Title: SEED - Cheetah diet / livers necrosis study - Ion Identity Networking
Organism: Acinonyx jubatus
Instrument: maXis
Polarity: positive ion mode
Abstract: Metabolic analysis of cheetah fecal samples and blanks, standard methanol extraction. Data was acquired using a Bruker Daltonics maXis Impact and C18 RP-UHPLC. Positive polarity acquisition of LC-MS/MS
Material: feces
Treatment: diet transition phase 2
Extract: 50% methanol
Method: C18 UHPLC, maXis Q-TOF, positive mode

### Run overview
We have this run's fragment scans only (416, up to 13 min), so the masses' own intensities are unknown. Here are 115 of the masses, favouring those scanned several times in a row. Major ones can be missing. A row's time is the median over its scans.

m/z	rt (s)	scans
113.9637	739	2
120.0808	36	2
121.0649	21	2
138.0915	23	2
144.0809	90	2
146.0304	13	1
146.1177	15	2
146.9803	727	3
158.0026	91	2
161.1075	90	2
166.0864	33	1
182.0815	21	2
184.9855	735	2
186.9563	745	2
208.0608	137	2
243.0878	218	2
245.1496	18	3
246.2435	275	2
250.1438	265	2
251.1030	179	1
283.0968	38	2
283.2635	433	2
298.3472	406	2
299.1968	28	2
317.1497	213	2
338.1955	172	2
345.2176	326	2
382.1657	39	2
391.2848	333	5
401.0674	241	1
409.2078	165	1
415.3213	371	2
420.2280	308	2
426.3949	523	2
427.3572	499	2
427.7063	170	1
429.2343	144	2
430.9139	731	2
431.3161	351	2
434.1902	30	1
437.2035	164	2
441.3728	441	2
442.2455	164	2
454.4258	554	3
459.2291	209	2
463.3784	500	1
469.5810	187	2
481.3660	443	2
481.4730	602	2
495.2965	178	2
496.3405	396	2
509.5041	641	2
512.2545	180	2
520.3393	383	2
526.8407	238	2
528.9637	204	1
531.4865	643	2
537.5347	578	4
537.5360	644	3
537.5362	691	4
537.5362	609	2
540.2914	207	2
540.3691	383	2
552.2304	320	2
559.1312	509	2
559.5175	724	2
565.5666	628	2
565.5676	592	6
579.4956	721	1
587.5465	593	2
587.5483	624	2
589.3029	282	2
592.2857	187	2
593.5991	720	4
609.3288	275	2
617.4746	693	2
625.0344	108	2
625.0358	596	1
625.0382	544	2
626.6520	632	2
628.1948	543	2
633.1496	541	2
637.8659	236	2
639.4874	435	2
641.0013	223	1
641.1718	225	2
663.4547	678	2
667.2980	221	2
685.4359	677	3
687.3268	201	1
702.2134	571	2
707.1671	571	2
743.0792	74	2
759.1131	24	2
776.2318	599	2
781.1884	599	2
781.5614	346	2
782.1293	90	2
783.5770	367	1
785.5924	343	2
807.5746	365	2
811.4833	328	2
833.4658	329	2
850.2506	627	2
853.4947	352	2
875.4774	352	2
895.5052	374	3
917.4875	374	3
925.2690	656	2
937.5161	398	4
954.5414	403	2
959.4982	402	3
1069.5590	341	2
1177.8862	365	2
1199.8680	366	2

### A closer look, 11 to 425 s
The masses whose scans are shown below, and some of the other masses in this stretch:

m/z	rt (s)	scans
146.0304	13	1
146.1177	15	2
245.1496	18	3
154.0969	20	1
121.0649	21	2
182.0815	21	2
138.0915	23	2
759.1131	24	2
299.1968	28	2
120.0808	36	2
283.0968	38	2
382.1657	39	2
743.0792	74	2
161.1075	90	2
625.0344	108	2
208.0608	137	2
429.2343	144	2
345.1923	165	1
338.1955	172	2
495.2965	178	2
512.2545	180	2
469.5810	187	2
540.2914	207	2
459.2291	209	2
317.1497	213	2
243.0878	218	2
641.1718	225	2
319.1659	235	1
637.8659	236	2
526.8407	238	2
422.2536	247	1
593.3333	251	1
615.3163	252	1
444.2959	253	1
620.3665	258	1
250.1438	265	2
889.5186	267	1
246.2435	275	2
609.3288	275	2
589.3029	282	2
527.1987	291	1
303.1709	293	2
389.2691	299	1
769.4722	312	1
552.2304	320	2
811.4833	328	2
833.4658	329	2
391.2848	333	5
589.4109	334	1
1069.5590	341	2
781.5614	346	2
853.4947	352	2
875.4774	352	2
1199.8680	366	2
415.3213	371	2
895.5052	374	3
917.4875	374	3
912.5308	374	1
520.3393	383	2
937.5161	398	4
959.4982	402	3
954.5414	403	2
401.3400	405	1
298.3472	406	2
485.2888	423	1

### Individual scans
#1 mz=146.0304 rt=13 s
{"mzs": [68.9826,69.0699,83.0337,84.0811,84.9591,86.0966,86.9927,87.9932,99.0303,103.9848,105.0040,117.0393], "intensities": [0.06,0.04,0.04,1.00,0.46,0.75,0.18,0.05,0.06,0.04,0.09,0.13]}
Formula: undetermined. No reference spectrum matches.

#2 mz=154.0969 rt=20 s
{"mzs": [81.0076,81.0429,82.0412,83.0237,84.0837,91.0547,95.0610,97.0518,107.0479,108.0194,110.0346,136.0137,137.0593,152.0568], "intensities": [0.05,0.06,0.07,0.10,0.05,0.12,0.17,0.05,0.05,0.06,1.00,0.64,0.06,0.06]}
Small ions: 110.0346 C4H4N3O+, 95.0610 C5H7N2+, 83.0237 C3H3N2O+. Formula: undetermined. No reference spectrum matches.

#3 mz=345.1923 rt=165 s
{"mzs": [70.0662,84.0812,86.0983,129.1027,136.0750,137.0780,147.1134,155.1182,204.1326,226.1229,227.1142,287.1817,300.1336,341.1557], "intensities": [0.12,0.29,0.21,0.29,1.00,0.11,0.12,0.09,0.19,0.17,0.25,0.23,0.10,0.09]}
Precursor loses C2H7N to 300.1336. Tentative composition C18H25N4O3+. This ion alone may not settle the call.

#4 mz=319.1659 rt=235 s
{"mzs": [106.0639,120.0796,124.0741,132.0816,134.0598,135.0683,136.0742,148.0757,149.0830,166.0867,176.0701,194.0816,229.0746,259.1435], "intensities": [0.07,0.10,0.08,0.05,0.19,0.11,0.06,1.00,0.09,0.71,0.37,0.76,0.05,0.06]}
Assigned product ions: 194.0816 C10H12NO3+, 166.0867 C9H12NO2+, 148.0757 C9H10NO+. C17H23N2O4+; most likely C17H22N2O4 as [M+H]+. No structure assigned.

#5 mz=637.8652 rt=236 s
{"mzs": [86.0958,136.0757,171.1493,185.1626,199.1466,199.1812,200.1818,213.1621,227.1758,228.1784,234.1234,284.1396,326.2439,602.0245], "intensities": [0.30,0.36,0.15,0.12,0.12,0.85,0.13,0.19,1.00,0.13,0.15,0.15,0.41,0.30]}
Small ions: 171.1493 C9H19N2O+, 136.0757 C8H10NO+, 86.0958 C5H12N+. Often a marker: 136.0757 (tyrosine immonium), 86.0958 (leucine or isoleucine immonium); isomers are possible. Formula: undetermined. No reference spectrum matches.

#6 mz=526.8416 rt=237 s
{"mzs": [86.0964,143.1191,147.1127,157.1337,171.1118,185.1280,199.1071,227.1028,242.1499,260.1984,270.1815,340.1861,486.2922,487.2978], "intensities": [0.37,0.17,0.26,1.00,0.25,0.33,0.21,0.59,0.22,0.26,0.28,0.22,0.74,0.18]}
Small ions: 157.1337 C8H17N2O+, 147.1127 C6H15N2O2+, 86.0964 C5H12N+. Often a marker: 86.0964 (leucine or isoleucine immonium); isomers are possible. Formula: undetermined. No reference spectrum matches.

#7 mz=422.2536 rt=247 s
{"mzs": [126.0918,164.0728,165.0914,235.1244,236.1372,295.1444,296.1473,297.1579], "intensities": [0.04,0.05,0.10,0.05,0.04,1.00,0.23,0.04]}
Ion formula C23H36NO6+; adduct and structure open. This scan alone may not settle the call. Some main peaks are unassigned, so the spectrum may be mixed.

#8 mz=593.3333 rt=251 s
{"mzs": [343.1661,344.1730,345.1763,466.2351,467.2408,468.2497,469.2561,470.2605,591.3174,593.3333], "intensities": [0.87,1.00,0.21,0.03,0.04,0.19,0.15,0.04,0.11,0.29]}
Fragments: 468.2497 C26H34N3O5+, 343.1661 C19H23N2O4+. C33H45N4O6+; most likely C33H44N4O6 as [M+H]+. No structure assigned. Class: Tetrapyrroles and derivatives.
Chance of each structure for C33H44N4O6 [M+H]+: CCC1=C(C)C(=O)NC1CC1=NC(=Cc2[nH]c(CC3NC(=O)C(CC)C3C)c(C)c2CCC(=O)O)C(CCC(=O)O)=C1C (in silico): 0.12 | CCC=C(C)C(Cc1[nH]c(C=C2N=C(CC3NC(=O)C(C)=C3CC)C(C)=C2CCC(=O)O)c(CCC(=O)O)c1C)NC=O: 0.04 | something else: 0.84

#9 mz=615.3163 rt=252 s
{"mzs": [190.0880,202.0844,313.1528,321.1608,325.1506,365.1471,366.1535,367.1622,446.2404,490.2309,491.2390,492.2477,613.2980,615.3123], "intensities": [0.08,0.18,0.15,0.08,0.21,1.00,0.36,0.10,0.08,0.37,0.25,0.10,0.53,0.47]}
Elutes with scan 8, and the two masses fit one molecule, C33H44N4O6, as [M+H]+ there and [M+Na]+ here. Assigned product ions: 490.2309 C26H33N3NaO5+, 446.2404 C25H33N3NaO3+, 325.1506 C14H21N4O5+, 313.1528 C16H22N2NaO3+, 202.0844 C10H13NNaO2+. [M+Na]+ of C33H44N4O6; best candidate, uncertain: Urobilinogen, CCC1=C(C)C(Cc2[nH]c(Cc3[nH]c(CC4NC(=O)C(C)=C4CC)c(C)c3CCC(=O)O)c(CCC(=O)O)c2C)NC1=O. Class: Tetrapyrroles and derivatives.
Chance of each structure for C33H44N4O6 [M+Na]+: Urobilinogen, CCC1=C(C)C(Cc2[nH]c(Cc3[nH]c(CC4NC(=O)C(C)=C4CC)c(C)c3CCC(=O)O)c(CCC(=O)O)c2C)NC1=O: 0.60 | CCC1=C(C)C(Cc2[nH]c(Cc3[nH]c(CC4NC(=O)C(CC)=C4C)c(C)c3CCC(=O)O)c(CCC(=O)O)c2C)NC1=O: 0.05 | something else: 0.35

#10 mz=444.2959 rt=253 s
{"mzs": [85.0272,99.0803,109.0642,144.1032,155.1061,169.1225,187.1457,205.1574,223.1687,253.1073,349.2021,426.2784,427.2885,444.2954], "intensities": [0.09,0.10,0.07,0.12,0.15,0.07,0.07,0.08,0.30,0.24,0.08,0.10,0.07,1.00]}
Small ions: 169.1225 C10H17O2+. Formula: undetermined. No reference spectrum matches.

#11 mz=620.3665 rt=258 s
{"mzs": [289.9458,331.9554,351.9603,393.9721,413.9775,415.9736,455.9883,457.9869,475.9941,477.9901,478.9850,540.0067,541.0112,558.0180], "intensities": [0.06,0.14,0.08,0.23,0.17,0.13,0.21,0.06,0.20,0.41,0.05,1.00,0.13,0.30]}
Ion formula C31H50N5O8+; adduct and structure open. This scan alone may not settle the call. Some main peaks are unassigned, so the spectrum may be mixed.

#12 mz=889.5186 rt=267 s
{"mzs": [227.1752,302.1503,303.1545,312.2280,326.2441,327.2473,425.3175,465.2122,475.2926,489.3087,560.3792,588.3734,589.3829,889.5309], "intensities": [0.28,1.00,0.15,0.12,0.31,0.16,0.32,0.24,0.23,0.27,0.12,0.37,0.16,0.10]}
Fragment formulas: 588.3734 C26H50N7O8+, 302.1503 C16H20N3O3+. Tentatively CC(C)CC(N)C(=O)NC(CC(C)C)C(=O)NC(C(=O)NC(C(=O)NC(Cc1ccc(O)cc1)C(=O)N1CCCC1C(=O)NC(Cc1c[nH]c2ccccc12)C(=O)O)C(C)C)C(C)C or a related isomer (C47H68N8O9, [M+H]+). Class: Polypeptides.

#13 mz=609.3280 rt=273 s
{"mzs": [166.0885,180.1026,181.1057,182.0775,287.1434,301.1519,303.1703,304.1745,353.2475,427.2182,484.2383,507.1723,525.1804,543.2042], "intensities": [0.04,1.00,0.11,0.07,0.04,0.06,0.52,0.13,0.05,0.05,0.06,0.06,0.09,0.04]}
Fragment formulas: 303.1703 C17H23N2O3+, 301.1519 C12H21N4O5+, 182.0775 C4H12N3O5+, 180.1026 C10H14NO2+. C33H45N4O7+; most likely C33H44N4O7 as [M+H]+. No structure assigned. Class: Tetrapyrroles and derivatives.

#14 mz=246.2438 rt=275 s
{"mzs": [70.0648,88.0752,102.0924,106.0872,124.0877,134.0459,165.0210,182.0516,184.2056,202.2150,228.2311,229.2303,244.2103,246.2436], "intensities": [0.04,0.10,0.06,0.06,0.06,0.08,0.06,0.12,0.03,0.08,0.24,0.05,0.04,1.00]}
Ion formula C14H32NO2+; adduct and structure open. This scan alone may not settle the call.

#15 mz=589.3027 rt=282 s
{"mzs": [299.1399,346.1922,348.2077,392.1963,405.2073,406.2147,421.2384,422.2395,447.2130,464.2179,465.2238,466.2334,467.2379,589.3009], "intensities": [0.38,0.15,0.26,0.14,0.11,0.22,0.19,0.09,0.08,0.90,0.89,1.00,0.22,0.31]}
Fragments: 466.2334 C26H32N3O5+, 464.2179 C26H30N3O5+, 392.1963 C23H26N3O3+, 348.2077 C22H26N3O+, 346.1922 C22H24N3O+, 299.1399 C17H19N2O3+. C33H41N4O6+; most likely C33H40N4O6 as [M+H]+. No structure assigned. Class: Tetrapyrroles and derivatives.
Chance of each structure for C33H40N4O6 [M+H]+: CC=C1C(=CC2=NC(=Cc3[nH]c(CC4NC(=O)C(CC)=C4C)c(C)c3CCC(=O)O)C(CCC(=O)O)=C2C)NC(=O)C1C (in silico): 0.13 | something else: 0.87

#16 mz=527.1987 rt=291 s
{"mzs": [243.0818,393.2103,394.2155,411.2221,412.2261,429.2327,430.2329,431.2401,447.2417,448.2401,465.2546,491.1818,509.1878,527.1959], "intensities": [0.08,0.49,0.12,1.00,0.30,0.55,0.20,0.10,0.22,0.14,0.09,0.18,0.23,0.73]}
Precursor loses H2O to 509.1878, SO3 to 447.2417. Formula: undetermined. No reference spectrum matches.

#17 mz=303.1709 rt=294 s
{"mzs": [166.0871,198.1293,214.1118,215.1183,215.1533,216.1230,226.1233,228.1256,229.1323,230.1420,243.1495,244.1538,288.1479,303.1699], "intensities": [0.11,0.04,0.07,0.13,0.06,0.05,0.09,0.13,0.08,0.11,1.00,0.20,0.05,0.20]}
Precursor loses C2H4O2 to 243.1495. Peaks explained: 243.1495 C15H19N2O+, 215.1183 C13H15N2O+. Tentatively CCC1=C(C)C(=O)NC1=Cc1[nH]c(C)c(CCC(=O)O)c1C or a related isomer (C17H22N2O3, [M+H]+). Class: Tetrapyrroles and derivatives.
Chance of each structure for C17H22N2O3 [M+H]+: CCC1=C(C)C(=O)NC1=Cc1[nH]c(C)c(CCC(=O)O)c1C: 0.20 | CCC1=C(CC)C(=Cc2[nH]cc(CCC(=O)O)c2C)NC1=O: 0.04 | CCC1=C(C)C(=O)NC1=Cc1cc(C)c(CCCC(=O)O)[nH]1: 0.03 | something else: 0.73

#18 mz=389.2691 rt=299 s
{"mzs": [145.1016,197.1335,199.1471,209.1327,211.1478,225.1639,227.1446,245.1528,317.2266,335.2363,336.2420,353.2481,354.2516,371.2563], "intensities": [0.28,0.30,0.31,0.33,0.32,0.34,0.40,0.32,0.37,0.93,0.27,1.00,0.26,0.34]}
Precursor loses 2 H2O to 353.2481, 3 H2O to 335.2363. Assigned ions: 353.2481 C24H33O2+, 335.2363 C24H31O+, 317.2266 C24H29+, 225.1639 C17H21+. Likely 7-Ketodeoxycholic acid, CC(CCC(=O)O)C1CCC2C3C(=O)CC4CC(O)CCC4(C)C3CC(O)C12C (C24H38O5, [M+H-H2O]+). Class: Steroids and steroid derivatives.
Chance of each structure: 7-Ketodeoxycholic acid, CC(CCC(=O)O)C1CCC2C3C(=O)CC4CC(O)CCC4(C)C3CC(O)C12C as [M+H-H2O]+: 0.73 | 9(11),(5beta)-Cholenic acid-3alpha-ol-12-one, CC(CCC(=O)O)C1CCC2C3CCC4CC(O)CCC4(C)C3=CC(=O)C12C as [M+H]+: 0.04 | something else: 0.23

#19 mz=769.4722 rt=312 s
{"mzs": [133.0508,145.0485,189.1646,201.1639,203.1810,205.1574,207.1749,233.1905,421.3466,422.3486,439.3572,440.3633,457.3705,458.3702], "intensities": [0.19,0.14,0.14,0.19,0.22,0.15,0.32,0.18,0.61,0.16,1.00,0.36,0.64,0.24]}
Fragment formulas: 439.3572 C30H47O2+, 421.3466 C30H45O+, 207.1749 C14H23O+. C41H69O13+; most likely C41H68O13 as [M+H]+. No structure assigned. Class: Prenol lipids.

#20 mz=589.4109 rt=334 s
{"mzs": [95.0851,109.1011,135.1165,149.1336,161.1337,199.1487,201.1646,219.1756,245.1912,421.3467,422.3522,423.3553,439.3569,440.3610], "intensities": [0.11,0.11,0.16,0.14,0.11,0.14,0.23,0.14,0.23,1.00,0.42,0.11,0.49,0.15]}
Assigned ions: 439.3569 C30H47O2+, 421.3467 C30H45O+, 245.1912 C17H25O+, 201.1646 C15H21+. C35H57O7+; most likely C35H56O7 as [M+H]+. No structure assigned.

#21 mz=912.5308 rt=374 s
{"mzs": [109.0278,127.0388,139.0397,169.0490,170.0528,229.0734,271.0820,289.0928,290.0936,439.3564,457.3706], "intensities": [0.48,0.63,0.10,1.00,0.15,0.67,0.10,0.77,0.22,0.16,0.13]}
Fragment formulas: 289.0928 C12H17O8+, 169.0490 C8H9O4+. Tentative composition C47H78NO16+.

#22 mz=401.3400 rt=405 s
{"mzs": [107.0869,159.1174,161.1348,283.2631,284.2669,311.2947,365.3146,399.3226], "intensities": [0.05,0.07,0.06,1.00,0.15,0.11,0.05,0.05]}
Fragments: 311.2947 C20H39O2+, 283.2631 C18H35O2+. Tentative composition C27H45O2+.
Chance of each structure for C27H44O2 [M+H]+: alfacalcidol, C=C1C(=CC=C2CCCC3(C)C2CCC3C(C)CCCC(C)C)CC(O)CC1O: 0.11 | CC(=O)OC1CCC2(C)C(=CCC3C2CCC2(C)C(C(C)CC(C)C)CCC32)C1: 0.05 | something else: 0.84

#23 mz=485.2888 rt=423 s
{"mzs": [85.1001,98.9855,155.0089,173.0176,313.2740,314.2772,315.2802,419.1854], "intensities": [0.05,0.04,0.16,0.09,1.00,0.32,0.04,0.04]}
Tentatively the lipid LPG 16:0 (C22H45O9P, [M+H]+). This scan alone may not settle the call.

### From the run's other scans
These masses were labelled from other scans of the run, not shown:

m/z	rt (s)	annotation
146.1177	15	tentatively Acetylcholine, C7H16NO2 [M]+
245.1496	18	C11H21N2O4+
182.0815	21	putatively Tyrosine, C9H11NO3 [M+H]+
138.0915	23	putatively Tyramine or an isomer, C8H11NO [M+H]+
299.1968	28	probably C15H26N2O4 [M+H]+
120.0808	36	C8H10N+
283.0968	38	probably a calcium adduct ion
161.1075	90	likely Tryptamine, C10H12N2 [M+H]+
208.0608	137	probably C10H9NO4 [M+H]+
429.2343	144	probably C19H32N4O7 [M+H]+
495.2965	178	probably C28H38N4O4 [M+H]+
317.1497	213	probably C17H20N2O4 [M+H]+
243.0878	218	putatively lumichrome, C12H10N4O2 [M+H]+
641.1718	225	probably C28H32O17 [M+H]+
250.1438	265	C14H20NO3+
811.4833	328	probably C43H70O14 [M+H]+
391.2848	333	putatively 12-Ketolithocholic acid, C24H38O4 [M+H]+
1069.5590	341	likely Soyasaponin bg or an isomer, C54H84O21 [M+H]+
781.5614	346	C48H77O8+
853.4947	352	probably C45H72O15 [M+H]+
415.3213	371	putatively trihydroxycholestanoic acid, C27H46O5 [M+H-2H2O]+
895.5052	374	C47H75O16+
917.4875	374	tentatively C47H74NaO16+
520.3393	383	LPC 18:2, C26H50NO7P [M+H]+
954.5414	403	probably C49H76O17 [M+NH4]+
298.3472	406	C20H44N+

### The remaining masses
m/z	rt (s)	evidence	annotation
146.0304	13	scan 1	no label
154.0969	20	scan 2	no label
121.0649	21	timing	probably [M+H-NH3]+ of the molecule that gives 138.0915 (putatively Tyramine or an isomer)
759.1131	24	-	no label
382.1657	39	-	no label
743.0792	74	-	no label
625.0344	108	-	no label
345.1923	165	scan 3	tentatively C18H25N4O3+
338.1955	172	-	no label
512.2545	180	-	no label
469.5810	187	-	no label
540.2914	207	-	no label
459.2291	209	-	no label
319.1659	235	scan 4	probably C17H22N2O4 [M+H]+
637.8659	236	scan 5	no label
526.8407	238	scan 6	no label
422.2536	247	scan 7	probably C23H36NO6+ (the spectrum may be mixed)
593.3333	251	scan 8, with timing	probably [M+H]+ of the molecule that gives 615.3163 (tentatively Urobilinogen)
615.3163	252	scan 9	tentatively Urobilinogen, C33H44N4O6 [M+Na]+
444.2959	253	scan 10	no label
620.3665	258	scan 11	probably C31H50N5O8+ (the spectrum may be mixed)
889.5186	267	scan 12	tentatively CC(C)CC(N)C(=O)NC(CC(C)C)C(=O)NC(C(=O)NC(C(=O)NC(Cc1ccc(O)cc1)C(=O)N1CCCC1C(=O)NC(Cc1c[nH]c2ccccc12)C(=O)O)C(C)C)C(C)C or an isomer, C47H68N8O9 [M+H]+
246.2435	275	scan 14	probably C14H32NO2+
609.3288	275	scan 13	probably C33H44N4O7 [M+H]+
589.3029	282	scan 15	probably C33H40N4O6 [M+H]+
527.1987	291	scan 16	no label
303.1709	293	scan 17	tentatively CCC1=C(C)C(=O)NC1=Cc1[nH]c(C)c(CCC(=O)O)c1C or an isomer, C17H22N2O3 [M+H]+
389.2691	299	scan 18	likely 7-Ketodeoxycholic acid, C24H38O5 [M+H-H2O]+
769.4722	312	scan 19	probably C41H68O13 [M+H]+
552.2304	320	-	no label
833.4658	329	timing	probably [M+Na]+ of the molecule that gives 811.4833 (C43H70O14)
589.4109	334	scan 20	probably C35H56O7 [M+H]+
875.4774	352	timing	probably [M+Na]+ of the molecule that gives 853.4947 (C45H72O15)
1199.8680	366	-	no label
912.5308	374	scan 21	tentatively C47H78NO16+
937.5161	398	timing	probably [M+H]+ of the molecule that gives 954.5414 (C49H76O17)
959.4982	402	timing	probably [M+Na]+ of the molecule that gives 954.5414 (C49H76O17)
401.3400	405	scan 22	tentatively C27H45O2+
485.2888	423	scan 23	tentatively LPG 16:0, C22H45O9P [M+H]+

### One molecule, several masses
- At 23 s, 2 masses probably come from one molecule, putatively Tyramine or an isomer (C8H11NO): 138.0915 [M+H]+ and 121.0649 [M+H-NH3]+.
- At 252 s, 2 masses probably come from one molecule, tentatively Urobilinogen (C33H44N4O6): 615.3163 [M+Na]+ and 593.3333 [M+H]+.
- At 328 s, 2 masses probably come from one molecule, C43H70O14: 811.4833 [M+H]+ and 833.4658 [M+Na]+.
- At 352 s, 2 masses probably come from one molecule, C45H72O15: 853.4947 [M+H]+ and 875.4774 [M+Na]+.
- At 403 s, 3 masses probably come from one molecule, C49H76O17: 954.5414 [M+NH4]+, 937.5161 [M+H]+ and 959.4982 [M+Na]+.